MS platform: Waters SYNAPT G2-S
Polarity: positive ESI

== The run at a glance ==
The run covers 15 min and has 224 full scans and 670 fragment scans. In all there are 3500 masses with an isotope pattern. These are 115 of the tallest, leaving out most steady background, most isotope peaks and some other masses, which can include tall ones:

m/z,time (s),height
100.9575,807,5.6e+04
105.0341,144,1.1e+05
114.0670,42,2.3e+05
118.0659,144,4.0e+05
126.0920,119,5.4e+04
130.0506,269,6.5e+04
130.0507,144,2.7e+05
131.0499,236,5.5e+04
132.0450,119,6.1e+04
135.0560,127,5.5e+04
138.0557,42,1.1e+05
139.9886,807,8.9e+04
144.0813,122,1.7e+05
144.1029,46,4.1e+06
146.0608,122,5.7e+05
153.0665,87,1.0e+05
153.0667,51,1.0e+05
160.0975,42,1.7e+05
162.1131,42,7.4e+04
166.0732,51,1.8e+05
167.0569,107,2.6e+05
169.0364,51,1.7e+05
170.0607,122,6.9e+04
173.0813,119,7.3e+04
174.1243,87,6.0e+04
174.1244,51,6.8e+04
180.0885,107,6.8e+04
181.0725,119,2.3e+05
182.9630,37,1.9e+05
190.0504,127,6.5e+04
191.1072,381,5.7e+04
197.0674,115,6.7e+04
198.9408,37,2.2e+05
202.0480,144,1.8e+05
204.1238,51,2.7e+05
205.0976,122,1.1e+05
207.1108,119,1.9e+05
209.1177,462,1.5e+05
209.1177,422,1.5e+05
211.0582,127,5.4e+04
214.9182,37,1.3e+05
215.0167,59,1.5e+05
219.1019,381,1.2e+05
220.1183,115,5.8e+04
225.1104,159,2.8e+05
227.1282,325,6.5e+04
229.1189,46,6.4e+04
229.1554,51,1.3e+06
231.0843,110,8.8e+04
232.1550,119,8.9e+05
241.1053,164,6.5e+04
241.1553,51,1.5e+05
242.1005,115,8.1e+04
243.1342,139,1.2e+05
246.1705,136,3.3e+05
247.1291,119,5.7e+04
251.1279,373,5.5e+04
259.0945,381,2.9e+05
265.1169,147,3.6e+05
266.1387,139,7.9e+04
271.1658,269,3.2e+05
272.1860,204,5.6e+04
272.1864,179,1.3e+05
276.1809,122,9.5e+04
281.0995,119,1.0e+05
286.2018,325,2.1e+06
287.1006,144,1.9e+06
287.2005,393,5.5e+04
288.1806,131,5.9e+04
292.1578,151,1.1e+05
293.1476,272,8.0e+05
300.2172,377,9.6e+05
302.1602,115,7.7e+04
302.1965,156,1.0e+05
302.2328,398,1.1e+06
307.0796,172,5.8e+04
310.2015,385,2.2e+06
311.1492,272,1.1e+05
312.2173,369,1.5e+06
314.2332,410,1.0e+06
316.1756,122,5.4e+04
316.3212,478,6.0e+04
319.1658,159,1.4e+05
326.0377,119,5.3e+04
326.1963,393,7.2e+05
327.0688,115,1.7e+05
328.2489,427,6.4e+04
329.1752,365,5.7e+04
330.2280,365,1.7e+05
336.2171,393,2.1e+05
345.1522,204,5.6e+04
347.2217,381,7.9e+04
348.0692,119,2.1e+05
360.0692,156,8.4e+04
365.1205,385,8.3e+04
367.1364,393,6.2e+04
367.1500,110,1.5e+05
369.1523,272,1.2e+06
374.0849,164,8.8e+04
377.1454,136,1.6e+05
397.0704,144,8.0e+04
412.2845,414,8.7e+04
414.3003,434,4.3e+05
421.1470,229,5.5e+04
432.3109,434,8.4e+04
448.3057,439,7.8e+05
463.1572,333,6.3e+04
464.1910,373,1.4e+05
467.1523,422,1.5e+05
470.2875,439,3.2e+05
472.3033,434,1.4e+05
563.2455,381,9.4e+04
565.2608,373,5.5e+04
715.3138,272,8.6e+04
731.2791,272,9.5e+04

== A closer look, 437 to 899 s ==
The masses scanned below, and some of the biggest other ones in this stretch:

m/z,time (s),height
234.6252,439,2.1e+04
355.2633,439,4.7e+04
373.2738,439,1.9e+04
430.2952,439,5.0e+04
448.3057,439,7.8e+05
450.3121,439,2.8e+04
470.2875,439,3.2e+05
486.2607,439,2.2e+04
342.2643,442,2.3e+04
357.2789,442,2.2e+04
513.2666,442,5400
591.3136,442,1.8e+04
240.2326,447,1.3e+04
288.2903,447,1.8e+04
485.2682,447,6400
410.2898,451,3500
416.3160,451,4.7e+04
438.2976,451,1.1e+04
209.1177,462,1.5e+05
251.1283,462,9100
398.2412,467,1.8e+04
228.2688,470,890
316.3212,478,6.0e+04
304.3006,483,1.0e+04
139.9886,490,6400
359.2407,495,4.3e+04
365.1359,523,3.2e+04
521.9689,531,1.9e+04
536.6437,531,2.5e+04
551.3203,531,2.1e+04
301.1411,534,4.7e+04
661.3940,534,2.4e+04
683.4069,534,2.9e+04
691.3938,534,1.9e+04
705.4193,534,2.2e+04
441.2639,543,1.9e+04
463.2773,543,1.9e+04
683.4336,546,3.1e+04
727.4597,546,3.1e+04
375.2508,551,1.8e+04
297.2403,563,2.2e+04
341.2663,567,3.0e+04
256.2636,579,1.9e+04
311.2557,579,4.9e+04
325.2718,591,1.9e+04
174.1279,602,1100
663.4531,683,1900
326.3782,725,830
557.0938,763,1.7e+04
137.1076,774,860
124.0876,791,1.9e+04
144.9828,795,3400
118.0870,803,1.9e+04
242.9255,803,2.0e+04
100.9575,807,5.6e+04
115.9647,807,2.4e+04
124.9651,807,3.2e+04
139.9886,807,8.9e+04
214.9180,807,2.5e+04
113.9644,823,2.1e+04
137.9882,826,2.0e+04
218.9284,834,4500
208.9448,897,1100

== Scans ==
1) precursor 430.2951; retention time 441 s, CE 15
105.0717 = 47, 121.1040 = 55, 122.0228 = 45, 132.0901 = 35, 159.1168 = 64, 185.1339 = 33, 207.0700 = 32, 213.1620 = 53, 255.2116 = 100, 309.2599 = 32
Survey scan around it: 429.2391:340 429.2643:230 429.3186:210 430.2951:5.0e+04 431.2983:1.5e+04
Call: Ion formula probably C26H40NO4+. This ion alone may not settle the call.

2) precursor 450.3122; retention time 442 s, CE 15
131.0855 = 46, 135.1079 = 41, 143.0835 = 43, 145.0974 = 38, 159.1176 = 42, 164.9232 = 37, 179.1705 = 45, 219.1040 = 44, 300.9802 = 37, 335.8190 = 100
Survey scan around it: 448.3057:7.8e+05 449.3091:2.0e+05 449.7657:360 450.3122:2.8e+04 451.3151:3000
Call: Ion formula probably C26H42NO5+. The selected precursor is its M+2 isotope peak.

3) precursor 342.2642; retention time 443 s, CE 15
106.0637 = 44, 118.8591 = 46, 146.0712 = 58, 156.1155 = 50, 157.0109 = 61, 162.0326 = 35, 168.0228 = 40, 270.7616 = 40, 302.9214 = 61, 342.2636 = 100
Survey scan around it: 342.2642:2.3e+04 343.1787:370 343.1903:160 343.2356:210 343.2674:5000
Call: Ion formula C19H36NO4+; adduct and structure open. This scan alone may not settle the call. Much of the strong signal is not assigned to this ion.

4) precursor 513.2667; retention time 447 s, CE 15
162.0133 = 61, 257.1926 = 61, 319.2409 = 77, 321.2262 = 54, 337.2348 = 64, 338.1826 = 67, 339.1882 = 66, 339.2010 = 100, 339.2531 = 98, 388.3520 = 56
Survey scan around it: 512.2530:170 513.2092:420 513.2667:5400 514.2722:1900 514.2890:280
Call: Ion formula probably C24H42NaO10+. This scan alone may not settle the call.

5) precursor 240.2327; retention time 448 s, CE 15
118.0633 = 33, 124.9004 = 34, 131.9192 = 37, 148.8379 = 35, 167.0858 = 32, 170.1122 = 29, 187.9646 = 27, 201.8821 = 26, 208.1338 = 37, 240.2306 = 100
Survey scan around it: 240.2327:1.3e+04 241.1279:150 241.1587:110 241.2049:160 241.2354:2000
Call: Ion formula C15H30NO+; adduct and structure open. This scan alone may not settle the call. Much of the strong signal is not assigned to this ion.

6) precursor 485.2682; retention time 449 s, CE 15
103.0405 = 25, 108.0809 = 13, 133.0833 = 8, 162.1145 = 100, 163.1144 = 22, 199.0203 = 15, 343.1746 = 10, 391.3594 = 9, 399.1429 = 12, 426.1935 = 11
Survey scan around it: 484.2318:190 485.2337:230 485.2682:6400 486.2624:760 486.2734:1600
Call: Precursor loses C3H9N to 426.1935. By mass alone: 108.0809 C7H10N+. No formula scored well. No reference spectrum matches.

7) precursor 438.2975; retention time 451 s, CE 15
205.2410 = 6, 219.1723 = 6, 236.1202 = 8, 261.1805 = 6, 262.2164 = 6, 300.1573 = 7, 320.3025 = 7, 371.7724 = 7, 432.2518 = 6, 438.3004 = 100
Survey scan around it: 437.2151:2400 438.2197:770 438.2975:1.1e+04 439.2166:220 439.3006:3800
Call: Ion formula probably C26H41NNaO3+. This ion alone may not settle the call.

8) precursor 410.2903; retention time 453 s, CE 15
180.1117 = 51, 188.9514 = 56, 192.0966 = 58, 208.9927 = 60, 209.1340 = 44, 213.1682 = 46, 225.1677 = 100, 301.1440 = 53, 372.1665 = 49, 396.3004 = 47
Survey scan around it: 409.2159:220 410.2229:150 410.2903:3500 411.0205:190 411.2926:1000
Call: Ion formula probably C23H40NO5+. This scan alone may not settle the call. Much of the strong signal is not assigned to this ion.

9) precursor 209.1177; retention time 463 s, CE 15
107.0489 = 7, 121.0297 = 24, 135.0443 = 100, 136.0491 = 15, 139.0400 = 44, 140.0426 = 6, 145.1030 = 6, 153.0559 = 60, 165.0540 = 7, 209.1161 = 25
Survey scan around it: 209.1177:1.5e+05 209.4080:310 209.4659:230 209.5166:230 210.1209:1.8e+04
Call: C12H17O3+; most likely C12H16O3 as [M+H]+. No structure assigned. Estimated probability 0.84.
Peaks: 209.1161 precursor | 165.0540 C9H9O3+ loss of C3H8 | 153.0559 C8H9O3+ loss of C4H8 | 139.0400 C7H7O3+ loss of C5H10 | 135.0443 C8H7O2+ loss of C4H10O | 121.0297 C7H5O2+ loss of C5H12O | 107.0489 C7H7O+ loss of C5H10O2

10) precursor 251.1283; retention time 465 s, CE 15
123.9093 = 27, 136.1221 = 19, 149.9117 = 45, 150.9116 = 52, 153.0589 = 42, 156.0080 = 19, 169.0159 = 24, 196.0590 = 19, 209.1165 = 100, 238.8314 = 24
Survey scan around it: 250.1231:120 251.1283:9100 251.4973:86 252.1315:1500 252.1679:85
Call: Ion formula probably C14H19O4+. This scan alone may not settle the call. Much of the strong signal is not assigned to this ion.

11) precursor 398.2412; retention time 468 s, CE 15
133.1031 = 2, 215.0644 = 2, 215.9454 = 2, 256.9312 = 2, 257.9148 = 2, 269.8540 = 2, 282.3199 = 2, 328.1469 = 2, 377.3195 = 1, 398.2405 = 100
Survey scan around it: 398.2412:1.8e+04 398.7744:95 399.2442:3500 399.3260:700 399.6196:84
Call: Ion formula C21H33N3NaO3+; adduct and structure open. This ion alone may not settle the call.

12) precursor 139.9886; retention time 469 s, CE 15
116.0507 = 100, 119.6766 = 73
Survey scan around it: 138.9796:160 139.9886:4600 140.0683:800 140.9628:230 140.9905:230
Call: Reads as inorganic or metal-containing ion. This scan alone may not settle the call. Estimated probability 0.78.

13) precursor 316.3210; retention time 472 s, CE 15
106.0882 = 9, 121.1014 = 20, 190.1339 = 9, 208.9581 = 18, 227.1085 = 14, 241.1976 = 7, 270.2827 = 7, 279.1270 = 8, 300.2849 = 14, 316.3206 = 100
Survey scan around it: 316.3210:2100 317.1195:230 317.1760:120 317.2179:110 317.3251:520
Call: Ion formula probably C19H42NO2+. This scan alone may not settle the call.

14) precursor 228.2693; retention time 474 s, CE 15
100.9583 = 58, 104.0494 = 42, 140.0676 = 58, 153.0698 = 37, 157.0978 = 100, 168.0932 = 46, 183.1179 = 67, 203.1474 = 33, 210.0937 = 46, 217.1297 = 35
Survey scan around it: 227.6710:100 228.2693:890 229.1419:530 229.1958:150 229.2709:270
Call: Ion formula probably C15H34N+. This scan alone may not settle the call. Much of the strong signal is not assigned to this ion. The spectrum may be mixed.

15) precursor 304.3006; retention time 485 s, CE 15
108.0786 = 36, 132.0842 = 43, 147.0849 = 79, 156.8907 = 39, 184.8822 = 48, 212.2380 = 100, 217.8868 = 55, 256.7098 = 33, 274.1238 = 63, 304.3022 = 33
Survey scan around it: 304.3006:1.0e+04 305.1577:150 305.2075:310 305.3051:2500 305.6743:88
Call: Ion formula probably C21H38N+. This scan alone may not settle the call. Much of the strong signal is not assigned to this ion.

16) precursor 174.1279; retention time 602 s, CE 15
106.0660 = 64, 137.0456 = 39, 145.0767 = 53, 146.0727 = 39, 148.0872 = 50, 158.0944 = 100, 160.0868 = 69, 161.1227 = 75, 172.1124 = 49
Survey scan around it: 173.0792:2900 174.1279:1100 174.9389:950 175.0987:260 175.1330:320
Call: Ion formula C12H16N+; adduct and structure open. This scan alone may not settle the call. Much of the strong signal is not assigned to this ion. The spectrum may be mixed.

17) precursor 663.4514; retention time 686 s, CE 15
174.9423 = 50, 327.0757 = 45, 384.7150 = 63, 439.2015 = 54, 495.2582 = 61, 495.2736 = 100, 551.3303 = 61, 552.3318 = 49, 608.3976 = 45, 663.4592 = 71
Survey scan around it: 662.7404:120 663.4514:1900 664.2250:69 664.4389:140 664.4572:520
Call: Ion formula C42H64O4P+; adduct and structure open. This scan alone may not settle the call. Much of the strong signal is not assigned to this ion.

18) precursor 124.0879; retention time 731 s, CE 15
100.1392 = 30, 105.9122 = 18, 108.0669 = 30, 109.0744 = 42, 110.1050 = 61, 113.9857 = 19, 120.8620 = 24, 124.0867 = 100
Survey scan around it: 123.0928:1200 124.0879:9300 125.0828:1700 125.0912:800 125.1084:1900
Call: Ion formula C6H10N3+; adduct and structure open. This scan alone may not settle the call.

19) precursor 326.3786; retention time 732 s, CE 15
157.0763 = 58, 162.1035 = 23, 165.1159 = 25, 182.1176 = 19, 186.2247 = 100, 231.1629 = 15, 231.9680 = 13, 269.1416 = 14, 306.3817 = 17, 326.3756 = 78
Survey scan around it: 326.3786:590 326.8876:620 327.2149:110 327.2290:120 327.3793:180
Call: Ion formula probably C22H48N+. Much of the strong signal is not assigned to this ion. The spectrum may be mixed.

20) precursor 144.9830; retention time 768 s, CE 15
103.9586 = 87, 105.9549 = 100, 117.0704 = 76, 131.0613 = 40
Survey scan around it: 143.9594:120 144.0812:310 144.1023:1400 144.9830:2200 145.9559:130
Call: Reads as inorganic or metal-containing ion. Estimated probability 0.80.

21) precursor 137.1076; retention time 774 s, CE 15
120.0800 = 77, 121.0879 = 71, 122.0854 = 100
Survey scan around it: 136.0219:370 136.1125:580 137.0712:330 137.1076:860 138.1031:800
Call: C8H13N2+; most likely C8H12N2 as [M+H]+. No structure assigned. Estimated probability 0.73. The spectrum may be mixed.
Peaks: 120.0800 C8H10N+ loss of NH3

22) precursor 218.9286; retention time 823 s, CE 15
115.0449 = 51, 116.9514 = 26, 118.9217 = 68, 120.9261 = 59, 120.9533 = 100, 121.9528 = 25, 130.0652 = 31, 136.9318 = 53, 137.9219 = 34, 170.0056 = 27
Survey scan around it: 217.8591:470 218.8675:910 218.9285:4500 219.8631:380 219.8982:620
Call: No formula scored well. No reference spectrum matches.

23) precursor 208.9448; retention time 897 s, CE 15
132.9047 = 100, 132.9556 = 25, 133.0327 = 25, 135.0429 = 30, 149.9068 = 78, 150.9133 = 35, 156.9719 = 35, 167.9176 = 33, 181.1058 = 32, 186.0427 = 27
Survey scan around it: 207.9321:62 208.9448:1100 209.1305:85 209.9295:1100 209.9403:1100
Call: Reads as inorganic or metal-containing ion. This scan alone may not settle the call. Estimated probability 0.78.

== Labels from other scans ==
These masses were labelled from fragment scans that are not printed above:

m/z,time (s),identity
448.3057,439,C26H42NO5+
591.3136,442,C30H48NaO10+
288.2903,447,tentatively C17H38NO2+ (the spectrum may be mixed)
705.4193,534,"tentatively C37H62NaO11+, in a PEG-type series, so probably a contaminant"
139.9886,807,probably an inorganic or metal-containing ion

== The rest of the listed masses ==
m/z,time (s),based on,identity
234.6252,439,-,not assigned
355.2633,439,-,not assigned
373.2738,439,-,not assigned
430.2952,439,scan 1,tentatively C26H40NO4+
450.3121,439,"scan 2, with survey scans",probably an isotope peak of 448.3057
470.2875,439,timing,probably [M+Na]+ of the molecule that gives 448.3057 (C26H41NO5)
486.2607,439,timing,probably [M+K]+ of the molecule that gives 448.3057 (C26H41NO5)
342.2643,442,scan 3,probably C19H36NO4+ (the spectrum may be mixed)
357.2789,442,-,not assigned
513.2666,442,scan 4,tentatively C24H42NaO10+
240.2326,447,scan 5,probably C15H30NO+ (the spectrum may be mixed)
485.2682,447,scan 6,not assigned
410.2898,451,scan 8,tentatively C23H40NO5+ (the spectrum may be mixed)
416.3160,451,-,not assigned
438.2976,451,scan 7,tentatively C26H41NNaO3+
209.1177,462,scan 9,probably C12H16O3 [M+H]+
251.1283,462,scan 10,tentatively C14H19O4+ (the spectrum may be mixed)
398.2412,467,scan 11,probably C21H33N3NaO3+
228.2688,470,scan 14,tentatively C15H34N+ (the spectrum may be mixed)
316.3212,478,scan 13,tentatively C19H42NO2+
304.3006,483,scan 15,tentatively C21H38N+ (the spectrum may be mixed)
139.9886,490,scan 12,probably an inorganic or metal-containing ion
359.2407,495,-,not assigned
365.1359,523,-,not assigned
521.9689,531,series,"likely a PEG-type polymer or detergent, one of a series 44.026 Da apart in neutral mass"
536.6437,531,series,"likely a PEG-type polymer or detergent, one of a series 44.026 Da apart in neutral mass"
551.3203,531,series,"likely a PEG-type polymer or detergent, one of a series 44.026 Da apart in neutral mass"
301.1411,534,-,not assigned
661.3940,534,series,"likely a PEG-type polymer or detergent, one of a series 44.026 Da apart in neutral mass"
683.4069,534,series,"likely a PEG-type polymer or detergent, one of a series 44.026 Da apart in neutral mass"
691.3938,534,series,"likely a PEG-type polymer or detergent, one of a series 44.026 Da apart in neutral mass"
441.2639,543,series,"likely a PEG-type polymer or detergent, one of a series 44.026 Da apart in neutral mass"
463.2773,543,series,"likely a PEG-type polymer or detergent, one of a series 44.026 Da apart in neutral mass"
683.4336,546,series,"likely a PEG-type polymer or detergent, one of a series 44.026 Da apart in neutral mass"
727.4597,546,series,"likely a PEG-type polymer or detergent, one of a series 44.026 Da apart in neutral mass"
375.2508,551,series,"likely a PEG-type polymer or detergent, one of a series 44.026 Da apart in neutral mass"
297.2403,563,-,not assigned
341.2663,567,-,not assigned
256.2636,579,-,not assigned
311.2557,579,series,"likely a PEG-type polymer or detergent, one of a series 44.026 Da apart in neutral mass"
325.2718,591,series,"likely a PEG-type polymer or detergent, one of a series 44.026 Da apart in neutral mass"
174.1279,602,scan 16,probably C12H16N+ (the spectrum may be mixed)
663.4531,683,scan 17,probably C42H64O4P+ (the spectrum may be mixed)
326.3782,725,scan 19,tentatively C22H48N+ (the spectrum may be mixed)
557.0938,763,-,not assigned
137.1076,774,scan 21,probably C8H12N2 [M+H]+ (the spectrum may be mixed)
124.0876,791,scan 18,probably C6H10N3+
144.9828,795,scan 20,probably an inorganic or metal-containing ion
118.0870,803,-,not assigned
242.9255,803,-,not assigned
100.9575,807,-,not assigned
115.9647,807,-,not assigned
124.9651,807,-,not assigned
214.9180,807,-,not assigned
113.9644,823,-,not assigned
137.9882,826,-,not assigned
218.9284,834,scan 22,not assigned
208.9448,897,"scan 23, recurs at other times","probably an inorganic or metal-containing ion (perhaps background, or a peak's tail)"

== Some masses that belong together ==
- At 439 s, 3 masses probably come from one molecule, C26H41NO5: 448.3057 [M+H]+, 470.2875 [M+Na]+ and 486.2607 [M+K]+.